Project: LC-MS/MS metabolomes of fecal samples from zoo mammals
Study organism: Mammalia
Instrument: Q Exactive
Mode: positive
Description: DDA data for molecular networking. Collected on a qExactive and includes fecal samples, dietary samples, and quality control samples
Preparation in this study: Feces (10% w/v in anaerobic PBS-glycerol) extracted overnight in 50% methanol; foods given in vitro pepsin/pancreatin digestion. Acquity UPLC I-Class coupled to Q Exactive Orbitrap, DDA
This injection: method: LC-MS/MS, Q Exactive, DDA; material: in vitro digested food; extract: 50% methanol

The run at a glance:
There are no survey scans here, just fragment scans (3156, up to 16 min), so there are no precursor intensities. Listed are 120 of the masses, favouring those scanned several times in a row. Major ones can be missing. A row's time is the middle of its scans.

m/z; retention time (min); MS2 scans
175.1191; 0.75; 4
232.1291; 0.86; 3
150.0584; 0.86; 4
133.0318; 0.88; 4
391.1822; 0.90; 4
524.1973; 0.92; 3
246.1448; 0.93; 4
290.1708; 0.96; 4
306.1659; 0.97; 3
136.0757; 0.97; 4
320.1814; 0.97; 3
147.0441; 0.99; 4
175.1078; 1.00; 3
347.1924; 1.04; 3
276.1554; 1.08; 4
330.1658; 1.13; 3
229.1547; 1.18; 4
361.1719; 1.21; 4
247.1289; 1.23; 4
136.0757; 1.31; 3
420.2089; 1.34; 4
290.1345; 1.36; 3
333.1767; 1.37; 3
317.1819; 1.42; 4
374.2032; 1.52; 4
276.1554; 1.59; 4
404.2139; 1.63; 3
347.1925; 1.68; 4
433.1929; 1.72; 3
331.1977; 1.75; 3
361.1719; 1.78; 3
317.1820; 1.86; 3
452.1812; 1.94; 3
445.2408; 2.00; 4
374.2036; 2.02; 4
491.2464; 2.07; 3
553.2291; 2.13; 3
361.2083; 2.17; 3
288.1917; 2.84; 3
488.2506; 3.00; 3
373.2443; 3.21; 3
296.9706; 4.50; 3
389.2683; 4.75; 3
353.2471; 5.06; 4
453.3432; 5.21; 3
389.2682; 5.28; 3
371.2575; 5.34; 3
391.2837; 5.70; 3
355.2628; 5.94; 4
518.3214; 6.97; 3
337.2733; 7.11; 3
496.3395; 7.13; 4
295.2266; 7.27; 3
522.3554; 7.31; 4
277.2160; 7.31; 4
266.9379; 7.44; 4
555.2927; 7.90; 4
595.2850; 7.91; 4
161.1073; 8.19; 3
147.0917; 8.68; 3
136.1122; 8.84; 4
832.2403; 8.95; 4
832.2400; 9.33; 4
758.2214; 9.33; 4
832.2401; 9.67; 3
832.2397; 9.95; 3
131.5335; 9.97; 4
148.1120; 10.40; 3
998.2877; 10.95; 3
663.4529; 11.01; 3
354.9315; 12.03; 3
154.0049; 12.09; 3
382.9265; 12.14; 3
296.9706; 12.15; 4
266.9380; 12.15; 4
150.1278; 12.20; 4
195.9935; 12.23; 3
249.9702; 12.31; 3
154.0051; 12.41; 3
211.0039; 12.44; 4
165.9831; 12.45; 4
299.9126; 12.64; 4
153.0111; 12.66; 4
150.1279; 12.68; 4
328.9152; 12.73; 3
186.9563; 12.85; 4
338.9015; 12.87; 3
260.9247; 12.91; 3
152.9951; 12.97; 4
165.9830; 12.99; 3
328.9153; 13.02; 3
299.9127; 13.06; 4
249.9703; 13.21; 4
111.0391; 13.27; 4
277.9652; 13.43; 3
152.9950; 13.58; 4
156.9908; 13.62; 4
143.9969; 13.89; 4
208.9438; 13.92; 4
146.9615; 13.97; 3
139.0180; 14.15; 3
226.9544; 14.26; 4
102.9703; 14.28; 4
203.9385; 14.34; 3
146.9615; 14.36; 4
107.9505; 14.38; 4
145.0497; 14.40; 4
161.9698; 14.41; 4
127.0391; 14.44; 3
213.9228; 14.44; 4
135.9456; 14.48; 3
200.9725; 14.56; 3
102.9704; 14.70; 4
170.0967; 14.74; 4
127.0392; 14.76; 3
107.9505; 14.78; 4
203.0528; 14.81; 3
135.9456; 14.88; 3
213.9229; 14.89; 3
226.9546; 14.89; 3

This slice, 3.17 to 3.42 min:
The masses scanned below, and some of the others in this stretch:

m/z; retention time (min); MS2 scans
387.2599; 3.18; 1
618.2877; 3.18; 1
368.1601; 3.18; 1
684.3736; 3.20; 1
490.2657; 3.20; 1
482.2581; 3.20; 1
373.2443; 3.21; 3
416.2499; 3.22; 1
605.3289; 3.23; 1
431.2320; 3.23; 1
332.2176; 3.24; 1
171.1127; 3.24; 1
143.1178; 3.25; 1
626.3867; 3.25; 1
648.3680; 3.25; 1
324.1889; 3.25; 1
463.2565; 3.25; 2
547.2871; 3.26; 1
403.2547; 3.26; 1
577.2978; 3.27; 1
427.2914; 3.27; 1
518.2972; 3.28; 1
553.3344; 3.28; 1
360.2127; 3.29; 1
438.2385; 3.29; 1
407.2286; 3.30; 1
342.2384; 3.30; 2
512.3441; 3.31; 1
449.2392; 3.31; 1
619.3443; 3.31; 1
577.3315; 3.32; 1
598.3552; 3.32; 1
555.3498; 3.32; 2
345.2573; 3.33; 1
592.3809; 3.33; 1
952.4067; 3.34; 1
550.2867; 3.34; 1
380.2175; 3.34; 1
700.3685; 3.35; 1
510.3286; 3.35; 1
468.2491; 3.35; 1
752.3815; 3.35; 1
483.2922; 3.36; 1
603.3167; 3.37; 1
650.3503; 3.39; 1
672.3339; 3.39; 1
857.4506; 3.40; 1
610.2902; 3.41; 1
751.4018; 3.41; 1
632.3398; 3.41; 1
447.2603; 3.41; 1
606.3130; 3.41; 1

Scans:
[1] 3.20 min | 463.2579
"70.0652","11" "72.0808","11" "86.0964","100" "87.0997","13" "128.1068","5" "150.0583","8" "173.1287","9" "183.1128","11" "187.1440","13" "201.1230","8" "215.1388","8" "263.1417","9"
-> C20H39N4O6S+; most likely C20H38N4O6S as [M+H]+. No structure assigned. Confidence 0.79.
Fragment ions: 70.0652 C4H8N+; 72.0808 C4H10N+; 86.0964 C5H12N+; 128.1068 C7H14NO+; 150.0583 C5H12NO2S+; 173.1287 C8H17N2O2+; 183.1128 C9H15N2O2+; 187.1440 C9H19N2O2+; 201.1230 C9H17N2O3+; 215.1388 C10H19N2O3+; 263.1417 C11H23N2O3S+

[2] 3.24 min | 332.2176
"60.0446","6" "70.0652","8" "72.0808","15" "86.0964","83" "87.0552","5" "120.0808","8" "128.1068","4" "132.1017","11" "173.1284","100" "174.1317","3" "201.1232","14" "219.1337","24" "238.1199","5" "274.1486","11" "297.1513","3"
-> C15H30N3O5+; most likely C15H29N3O5 as [M+H]+. No structure assigned. Confidence 0.97.
Fragment ions: 60.0446 C2H6NO+; 70.0652 C4H8N+; 72.0808 C4H10N+; 86.0964 C5H12N+; 87.0552 C3H7N2O+; 120.0808 C8H10N+; 132.1017 C6H14NO2+; 173.1284 C8H17N2O2+ (loss of C7H13NO3); 201.1232 C9H17N2O3+ (loss of C6H13NO2); 219.1337 C9H19N2O4+ (loss of C6H11NO)
Chance of each structure for C15H29N3O5 [M+H]+: 0.11 Ile-Ser-Ile, CCC(C)C(N)C(=O)NC(CO)C(=O)NC(C(=O)O)C(C)CC; 0.06 Leu-Ser-Leu, CC(C)CC(N)C(=O)NC(CO)C(=O)NC(CC(C)C)C(=O)O; 0.04 Ile-Ser-Leu, CCC(C)C(N)C(=O)NC(CO)C(=O)NC(CC(C)C)C(=O)O; 0.04 Leu-Ser-Ile, CCC(C)C(NC(=O)C(CO)NC(=O)C(N)CC(C)C)C(=O)O; 0.75 not listed

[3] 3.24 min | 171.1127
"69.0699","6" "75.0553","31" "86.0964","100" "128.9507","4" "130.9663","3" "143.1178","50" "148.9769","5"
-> The ion is C8H15N2O2+. Confidence 1.00.
Fragment ions: 69.0699 C5H9+ (loss of C3H6N2O2); 75.0553 C2H7N2O+ (loss of C6H8O); 86.0964 C5H12N+ (loss of C3H3NO2); 143.1178 C7H15N2O+ (loss of CO)

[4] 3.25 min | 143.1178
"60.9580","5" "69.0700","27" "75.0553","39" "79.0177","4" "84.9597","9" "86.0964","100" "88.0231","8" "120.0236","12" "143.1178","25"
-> The ion is C7H15N2O+. Confidence 1.00. Class: Carboxylic acids and derivatives. May be an in-source fragment.
Fragment ions: 69.0700 C5H9+ (loss of C2H6N2O); 75.0553 C2H7N2O+ (loss of C5H8); 86.0964 C5H12N+ (loss of C2H3NO); 143.1178 precursor

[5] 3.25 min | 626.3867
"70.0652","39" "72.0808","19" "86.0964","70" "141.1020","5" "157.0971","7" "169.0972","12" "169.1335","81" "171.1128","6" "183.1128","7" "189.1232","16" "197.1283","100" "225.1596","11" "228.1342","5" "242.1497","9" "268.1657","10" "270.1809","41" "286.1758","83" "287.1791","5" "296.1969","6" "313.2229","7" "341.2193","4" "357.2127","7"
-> C29H52N7O8+; most likely C29H51N7O8 as [M+H]+. No structure assigned. Confidence 0.92. Class: Polypeptides.
Fragment ions: 70.0652 C4H8N+; 72.0808 C4H10N+; 86.0964 C5H12N+; 141.1020 C7H13N2O+; 157.0971 C7H13N2O2+; 169.0972 C8H13N2O2+; 169.1335 C9H17N2O+; 171.1128 C8H15N2O2+; 183.1128 C9H15N2O2+; 189.1232 C8H17N2O3+; 197.1283 C10H17N2O2+; 225.1596 C12H21N2O2+; 228.1342 C10H18N3O3+; 242.1497 C11H20N3O3+; 268.1657 C13H22N3O3+; 270.1809 C13H24N3O3+; 286.1758 C13H24N3O4+; 296.1969 C15H26N3O3+; 313.2229 C15H29N4O3+; 357.2127 C16H29N4O5+

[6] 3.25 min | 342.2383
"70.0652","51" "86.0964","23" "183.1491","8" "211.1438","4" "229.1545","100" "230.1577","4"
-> [M+H]+, C17H31N3O4, CCC(C)C(N)C(=O)N1CCCC1C(=O)NC(C(=O)O)C(C)CC, diprotin A [level 2] A positional isomer or stereoisomer could give the same spectrum.
Fragment ions: 70.0652 C4H8N+; 86.0964 C5H12N+; 183.1491 C10H19N2O+ (loss of C7H13NO3); 211.1438 C11H19N2O2+ (loss of C6H13NO2); 229.1545 C11H21N2O3+ (loss of C6H11NO)

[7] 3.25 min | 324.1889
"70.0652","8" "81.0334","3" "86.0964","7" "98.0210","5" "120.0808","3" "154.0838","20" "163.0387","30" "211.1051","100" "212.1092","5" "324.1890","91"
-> C14H27N3NaO4+; most likely C14H27N3O4 as [M+Na]+. No structure assigned. Confidence 0.94.
Fragment ions: 70.0652 C4H8N+; 86.0964 C5H12N+; 98.0210 C2H5NNaO2+; 154.0838 C6H13NNaO2+ (loss of C8H14N2O2); 163.0387 C9H7O3+; 211.1051 C8H16N2NaO3+ (loss of C6H11NO); 324.1890 precursor

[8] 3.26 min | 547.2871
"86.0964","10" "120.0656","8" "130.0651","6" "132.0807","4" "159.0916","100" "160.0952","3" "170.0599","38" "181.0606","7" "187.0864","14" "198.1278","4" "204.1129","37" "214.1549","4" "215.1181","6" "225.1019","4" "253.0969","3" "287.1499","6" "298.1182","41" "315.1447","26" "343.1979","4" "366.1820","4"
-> C26H39N6O7+; most likely C26H38N6O7 as [M+H]+. No structure assigned. Confidence 0.99. Class: Polypeptides.
Fragment ions: 86.0964 C5H12N+; 120.0656 C4H10NO3+; 130.0651 C9H8N+; 132.0807 C9H10N+; 159.0916 C10H11N2+; 170.0599 C11H8NO+; 181.0606 C8H9N2O3+; 187.0864 C11H11N2O+; 204.1129 C11H14N3O+; 214.1549 C10H20N3O2+; 215.1181 C13H15N2O+; 225.1019 C14H13N2O+; 287.1499 C15H19N4O2+; 298.1182 C16H16N3O3+; 343.1979 C15H27N4O5+

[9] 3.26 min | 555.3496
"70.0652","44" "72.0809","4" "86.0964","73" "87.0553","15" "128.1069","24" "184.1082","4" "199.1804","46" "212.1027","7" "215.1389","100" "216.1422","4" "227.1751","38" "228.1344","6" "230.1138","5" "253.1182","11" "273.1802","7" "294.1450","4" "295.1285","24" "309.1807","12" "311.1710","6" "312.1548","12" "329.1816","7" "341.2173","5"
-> C26H47N6O7+; most likely C26H46N6O7 as [M+H]+. No structure assigned. Confidence 0.99. Class: Polypeptides.
Fragment ions: 70.0652 C4H8N+; 72.0809 C4H10N+; 86.0964 C5H12N+; 87.0553 C3H7N2O+; 128.1069 C7H14NO+; 184.1082 C8H14N3O2+; 199.1804 C11H23N2O+; 212.1027 C9H14N3O3+; 215.1389 C10H19N2O3+; 227.1751 C12H23N2O2+; 228.1344 C10H18N3O3+; 230.1138 C9H16N3O4+; 253.1182 C12H17N2O4+; 273.1802 C13H25N2O4+; 295.1285 C14H19N2O5+; 309.1807 C16H25N2O4+; 311.1710 C14H23N4O4+; 312.1548 C14H22N3O5+; 329.1816 C14H25N4O5+; 341.2173 C16H29N4O4+

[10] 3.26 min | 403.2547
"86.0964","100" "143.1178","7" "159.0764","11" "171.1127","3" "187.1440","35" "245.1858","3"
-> C18H35N4O6+; most likely C18H34N4O6 as [M+H]+. No structure assigned. Confidence 0.96. Class: Polypeptides.
Fragment ions: 86.0964 C5H12N+; 143.1178 C7H15N2O+; 159.0764 C6H11N2O3+; 187.1440 C9H19N2O2+

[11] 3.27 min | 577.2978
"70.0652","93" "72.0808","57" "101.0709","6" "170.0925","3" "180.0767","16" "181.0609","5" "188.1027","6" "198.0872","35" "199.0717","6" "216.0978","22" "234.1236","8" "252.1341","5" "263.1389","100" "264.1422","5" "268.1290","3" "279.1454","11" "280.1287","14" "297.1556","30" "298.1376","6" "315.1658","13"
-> C27H41N6O8+; most likely C27H40N6O8 as [M+H]+. No structure assigned. Confidence 0.99. Class: Carboxylic acids and derivatives.
Fragment ions: 70.0652 C4H8N+; 72.0808 C4H10N+; 101.0709 C4H9N2O+; 180.0767 C8H10N3O2+; 181.0609 C8H9N2O3+; 188.1027 C7H14N3O3+; 198.0872 C8H12N3O3+; 216.0978 C8H14N3O4+; 234.1236 C12H16N3O2+; 252.1341 C12H18N3O3+; 263.1389 C14H19N2O3+; 279.1454 C13H19N4O3+; 280.1287 C13H18N3O4+; 297.1556 C13H21N4O4+; 315.1658 C13H23N4O5+
Chance of each structure for C27H40N6O8 [M+H]+: 0.18 CC(C)C(NC(=O)C(CO)NC(=O)C(N)CCC(N)=O)C(=O)N1CCCC1C(=O)NC(Cc1ccccc1)C(=O)O (in silico); 0.82 not listed

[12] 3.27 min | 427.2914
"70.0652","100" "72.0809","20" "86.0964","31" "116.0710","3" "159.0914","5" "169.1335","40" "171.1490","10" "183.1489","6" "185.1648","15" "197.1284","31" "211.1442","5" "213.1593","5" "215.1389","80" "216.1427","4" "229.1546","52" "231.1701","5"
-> C21H39N4O5+; most likely C21H38N4O5 as [M+H]+. No structure assigned. Confidence 0.95. Class: Polypeptides.
Fragment ions: 70.0652 C4H8N+; 72.0809 C4H10N+; 86.0964 C5H12N+; 159.0914 C10H11N2+; 169.1335 C9H17N2O+; 171.1490 C9H19N2O+; 183.1489 C10H19N2O+; 185.1648 C10H21N2O+; 197.1284 C10H17N2O2+; 211.1442 C11H19N2O2+; 213.1593 C11H21N2O2+; 215.1389 C10H19N2O3+; 229.1546 C11H21N2O3+ (loss of C10H18N2O2); 231.1701 C11H23N2O3+ (loss of C10H16N2O2)
Chance of each structure for C21H38N4O5 [M+H]+: 0.15 CC(C)CC(NC(=O)C(N)C(C)C)C(=O)N1CCCC1C(=O)NC(C(=O)O)C(C)C; 0.07 CCC(C)C(NC(=O)C(N)C(C)C)C(=O)N1CCCC1C(=O)NC(C(=O)O)C(C)C (in silico); 0.78 not listed

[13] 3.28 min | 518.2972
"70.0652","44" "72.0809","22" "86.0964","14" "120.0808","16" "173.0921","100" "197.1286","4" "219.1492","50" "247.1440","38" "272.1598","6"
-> The ion is C26H40N5O6+. Confidence 0.99.
Fragment ions: 70.0652 C4H8N+; 72.0809 C4H10N+; 86.0964 C5H12N+; 120.0808 C8H10N+; 173.0921 C7H13N2O3+; 219.1492 C13H19N2O+; 247.1440 C14H19N2O2+; 272.1598 C12H22N3O4+

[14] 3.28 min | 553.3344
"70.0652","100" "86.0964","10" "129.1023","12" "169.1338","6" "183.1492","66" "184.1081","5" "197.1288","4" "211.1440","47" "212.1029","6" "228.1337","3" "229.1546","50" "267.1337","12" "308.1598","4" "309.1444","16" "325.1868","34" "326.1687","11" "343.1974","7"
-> C26H45N6O7+; most likely C26H44N6O7 as [M+H]+. No structure assigned. Confidence 0.95.
Fragment ions: 70.0652 C4H8N+; 86.0964 C5H12N+; 129.1023 C6H13N2O+; 169.1338 C9H17N2O+; 183.1492 C10H19N2O+; 184.1081 C8H14N3O2+; 211.1440 C11H19N2O2+; 212.1029 C9H14N3O3+; 229.1546 C11H21N2O3+; 267.1337 C13H19N2O4+; 308.1598 C15H22N3O4+; 309.1444 C15H21N2O5+; 325.1868 C15H25N4O4+; 326.1687 C13H22N6O4+•; 343.1974 C15H27N4O5+

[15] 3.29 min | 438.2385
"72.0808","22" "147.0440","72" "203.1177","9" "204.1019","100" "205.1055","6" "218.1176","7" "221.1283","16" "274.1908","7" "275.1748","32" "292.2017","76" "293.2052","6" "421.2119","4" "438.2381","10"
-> [M+H]+, C25H31N3O4, C(=Cc1ccc(O)cc1)C(=O)NCCCCNCCCNC(=O)C=Cc1ccc(O)cc1, Dicoumaroyl Spermidine [level 2].
Fragment ions: 72.0808 C4H10N+; 147.0440 C9H7O2+ coumaroyl acylium; 203.1177 C12H15N2O+; 204.1019 C12H14NO2+ (*CCCNC(=O)C=Cc1ccc(O)cc1); 221.1283 C12H17N2O2+ (*NCCCNC(=O)C=Cc1ccc(O)cc1); 274.1908 C16H24N3O+ (loss of C9H8O3); 275.1748 C16H23N2O2+ (loss of C9H9NO2); 292.2017 C16H26N3O2+ (loss of C9H6O2); 421.2119 C25H29N2O4+ (loss of NH3); 438.2381 precursor

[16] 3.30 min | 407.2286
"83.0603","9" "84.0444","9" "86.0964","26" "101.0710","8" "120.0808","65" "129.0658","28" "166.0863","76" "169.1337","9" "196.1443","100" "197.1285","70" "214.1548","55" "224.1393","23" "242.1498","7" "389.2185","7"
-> C20H31N4O5+; most likely C20H30N4O5 as [M+H]+. No structure assigned. Confidence 0.99. Class: Polypeptides.
Fragment ions: 83.0603 C4H7N2+; 84.0444 C4H6NO+; 86.0964 C5H12N+; 101.0710 C4H9N2O+; 120.0808 C8H10N+; 129.0658 C5H9N2O2+; 166.0863 C9H12NO2+; 169.1337 C9H17N2O+; 196.1443 C10H18N3O+; 197.1285 C10H17N2O2+; 214.1548 C10H20N3O2+ (loss of C10H11NO3); 224.1393 C11H18N3O2+ (loss of C9H13NO3); 242.1498 C11H20N3O3+ (loss of C9H11NO2); 389.2185 C20H29N4O4+ (loss of H2O)
Chance of each structure for C20H30N4O5 [M+H]+: 0.43 Gln-Leu-Phe, CC(C)CC(NC(=O)C(N)CCC(N)=O)C(=O)NC(Cc1ccccc1)C(=O)O; 0.12 Gln-Ile-Phe, CCC(C)C(NC(=O)C(N)CCC(N)=O)C(=O)NC(Cc1ccccc1)C(=O)O; 0.45 not listed

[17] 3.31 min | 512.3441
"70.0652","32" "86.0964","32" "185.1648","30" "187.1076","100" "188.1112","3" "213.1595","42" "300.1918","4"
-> C25H46N5O6+; most likely C25H45N5O6 as [M+H]+. No structure assigned. Confidence 0.99. Class: Polypeptides.
Fragment ions: 70.0652 C4H8N+; 86.0964 C5H12N+; 185.1648 C10H21N2O+; 187.1076 C8H15N2O3+; 213.1595 C11H21N2O2+; 300.1918 C14H26N3O4+

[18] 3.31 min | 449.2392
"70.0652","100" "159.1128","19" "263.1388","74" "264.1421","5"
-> C22H33N4O6+; most likely C22H32N4O6 as [M+H]+. No structure assigned. Confidence 0.99. Class: Carboxylic acids and derivatives.
Fragment ions: 70.0652 C4H8N+; 159.1128 C7H15N2O2+; 263.1388 C14H19N2O3+ (loss of C8H14N2O3)
Chance of each structure for C22H32N4O6 [M+H]+: 0.21 CC(C)C(NC(=O)C(N)CO)C(=O)N1CCCC1C(=O)NC(Cc1ccccc1)C(=O)O (in silico); 0.79 not listed

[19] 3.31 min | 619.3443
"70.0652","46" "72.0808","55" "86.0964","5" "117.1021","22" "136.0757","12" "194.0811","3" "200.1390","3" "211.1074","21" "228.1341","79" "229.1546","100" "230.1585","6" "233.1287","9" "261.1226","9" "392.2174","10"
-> Tentatively CCC(C)C(NC(=O)C(Cc1ccc(O)cc1)NC(=O)C(CCC(N)=O)NC(=O)C1CCCN1C(=O)C(N)C(C)C)C(=O)O or a related isomer (C30H46N6O8, [M+H]+). Confidence 0.52. Class: Polypeptides.
Fragment ions: 70.0652 C4H8N+; 72.0808 C4H10N+; 86.0964 C5H12N+; 117.1021 C5H13N2O+; 136.0757 C8H10NO+; 211.1074 C10H15N2O3+; 228.1341 C10H18N3O3+; 229.1546 C11H21N2O3+; 233.1287 C13H17N2O2+; 261.1226 C14H17N2O3+; 392.2174 C20H30N3O5+

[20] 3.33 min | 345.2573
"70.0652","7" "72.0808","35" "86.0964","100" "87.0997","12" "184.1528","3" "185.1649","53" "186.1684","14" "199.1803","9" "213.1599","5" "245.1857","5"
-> Small ions: 86.0964 C5H12N+, 72.0808 C4H10N+, 70.0652 C4H8N+. No formula scored well. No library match.

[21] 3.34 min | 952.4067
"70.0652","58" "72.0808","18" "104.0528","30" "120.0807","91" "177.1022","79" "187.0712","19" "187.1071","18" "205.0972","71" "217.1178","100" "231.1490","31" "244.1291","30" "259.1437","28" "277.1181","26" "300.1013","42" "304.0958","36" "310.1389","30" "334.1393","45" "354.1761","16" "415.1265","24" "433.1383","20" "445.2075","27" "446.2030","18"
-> Tentative composition C41H62N9O15S+. Confidence 0.56.
Fragment ions: 70.0652 C4H8N+; 72.0808 C4H10N+; 104.0528 C4H10NS+; 120.0807 C8H10N+; 177.1022 C10H13N2O+; 187.0712 C7H11N2O4+; 187.1071 C8H15N2O3+; 217.1178 C9H17N2O4+; 231.1490 C14H19N2O+; 310.1389 C14H20N3O5+

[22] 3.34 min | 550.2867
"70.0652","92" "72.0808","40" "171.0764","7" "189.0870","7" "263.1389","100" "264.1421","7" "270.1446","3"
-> The ion is C26H40N5O8+. Confidence 0.91. Class: Polypeptides. A better scan would help confirm this.
Fragment ions: 70.0652 C4H8N+; 72.0808 C4H10N+; 171.0764 C7H11N2O3+; 189.0870 C7H13N2O4+; 263.1389 C14H19N2O3+

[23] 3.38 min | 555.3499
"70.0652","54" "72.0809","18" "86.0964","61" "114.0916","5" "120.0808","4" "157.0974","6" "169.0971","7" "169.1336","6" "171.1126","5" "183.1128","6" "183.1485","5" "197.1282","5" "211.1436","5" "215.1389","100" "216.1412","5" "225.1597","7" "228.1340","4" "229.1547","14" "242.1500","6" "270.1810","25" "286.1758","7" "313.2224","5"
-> C26H47N6O7+; most likely C26H46N6O7 as [M+H]+. No structure assigned. Confidence 0.98. Class: Polypeptides.
Fragment ions: 70.0652 C4H8N+; 72.0809 C4H10N+; 86.0964 C5H12N+; 114.0916 C6H12NO+; 120.0808 C8H10N+; 157.0974 C7H13N2O2+; 169.0971 C8H13N2O2+; 169.1336 C9H17N2O+; 171.1126 C8H15N2O2+; 183.1128 C9H15N2O2+; 183.1485 C10H19N2O+; 197.1282 C10H17N2O2+; 211.1436 C11H19N2O2+; 215.1389 C10H19N2O3+; 225.1597 C12H21N2O2+; 229.1547 C11H21N2O3+; 242.1500 C11H20N3O3+; 270.1810 C13H24N3O3+; 286.1758 C13H24N3O4+; 313.2224 C15H29N4O3+

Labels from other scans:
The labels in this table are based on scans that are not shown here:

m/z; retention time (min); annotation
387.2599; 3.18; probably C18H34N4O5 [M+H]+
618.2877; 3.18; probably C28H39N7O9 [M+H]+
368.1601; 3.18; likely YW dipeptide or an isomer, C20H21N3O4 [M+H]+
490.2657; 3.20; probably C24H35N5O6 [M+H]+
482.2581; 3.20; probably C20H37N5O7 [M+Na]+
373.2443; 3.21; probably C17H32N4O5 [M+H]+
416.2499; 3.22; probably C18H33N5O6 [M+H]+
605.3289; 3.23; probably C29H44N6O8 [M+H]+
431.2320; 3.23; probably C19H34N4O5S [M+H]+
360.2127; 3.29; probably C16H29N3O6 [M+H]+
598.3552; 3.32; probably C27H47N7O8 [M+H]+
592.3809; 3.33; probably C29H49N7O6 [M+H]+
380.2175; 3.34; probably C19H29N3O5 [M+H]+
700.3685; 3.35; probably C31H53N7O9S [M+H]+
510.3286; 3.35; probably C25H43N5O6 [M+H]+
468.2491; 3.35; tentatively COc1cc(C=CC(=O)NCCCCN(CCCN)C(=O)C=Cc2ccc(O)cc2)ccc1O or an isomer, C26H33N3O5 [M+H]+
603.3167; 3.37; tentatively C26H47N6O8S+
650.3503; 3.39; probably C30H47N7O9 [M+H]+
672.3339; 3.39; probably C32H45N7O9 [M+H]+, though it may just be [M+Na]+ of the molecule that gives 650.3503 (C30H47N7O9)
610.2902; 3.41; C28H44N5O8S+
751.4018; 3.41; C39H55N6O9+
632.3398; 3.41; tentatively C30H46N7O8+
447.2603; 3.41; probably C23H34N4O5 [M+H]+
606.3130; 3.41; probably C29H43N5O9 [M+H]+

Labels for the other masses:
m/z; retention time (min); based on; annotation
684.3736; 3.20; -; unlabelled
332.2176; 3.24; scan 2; probably C15H29N3O5 [M+H]+
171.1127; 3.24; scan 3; C8H15N2O2+
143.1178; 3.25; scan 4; C7H15N2O+
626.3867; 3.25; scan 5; probably C29H51N7O8 [M+H]+
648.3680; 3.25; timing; probably [M+Na]+ of the molecule that gives 626.3867 (C29H51N7O8)
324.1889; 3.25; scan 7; probably C14H27N3O4 [M+Na]+
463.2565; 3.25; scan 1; probably C20H38N4O6S [M+H]+
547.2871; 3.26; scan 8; probably C26H38N6O7 [M+H]+
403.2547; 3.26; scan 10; probably C18H34N4O6 [M+H]+
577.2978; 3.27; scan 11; probably C27H40N6O8 [M+H]+
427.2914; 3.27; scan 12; probably C21H38N4O5 [M+H]+
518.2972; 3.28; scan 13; C26H40N5O6+
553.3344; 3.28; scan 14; probably C26H44N6O7 [M+H]+
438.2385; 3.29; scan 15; putatively Dicoumaroyl Spermidine, C25H31N3O4 [M+H]+
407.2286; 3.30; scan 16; probably C20H30N4O5 [M+H]+
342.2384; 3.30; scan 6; putatively diprotin A or an isomer, C17H31N3O4 [M+H]+
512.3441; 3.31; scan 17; probably C25H45N5O6 [M+H]+
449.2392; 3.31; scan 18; probably C22H32N4O6 [M+H]+
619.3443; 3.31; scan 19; tentatively CCC(C)C(NC(=O)C(Cc1ccc(O)cc1)NC(=O)C(CCC(N)=O)NC(=O)C1CCCN1C(=O)C(N)C(C)C)C(=O)O or an isomer, C30H46N6O8 [M+H]+
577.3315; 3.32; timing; probably [M+Na]+ of the molecule that gives 555.3498 (C26H46N6O7)
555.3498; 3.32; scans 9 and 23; probably C26H46N6O7 [M+H]+
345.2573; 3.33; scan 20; unlabelled
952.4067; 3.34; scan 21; tentatively C41H62N9O15S+
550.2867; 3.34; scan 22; probably C26H40N5O8+
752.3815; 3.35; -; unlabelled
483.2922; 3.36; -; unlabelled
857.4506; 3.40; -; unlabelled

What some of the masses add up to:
- At 3.25 min, 2 masses probably come from one molecule, C29H51N7O8: 626.3867 [M+H]+ and 648.3680 [M+Na]+.
- At 3.32 min, 2 masses probably come from one molecule, C26H46N6O7: 555.3498 [M+H]+ and 577.3315 [M+Na]+.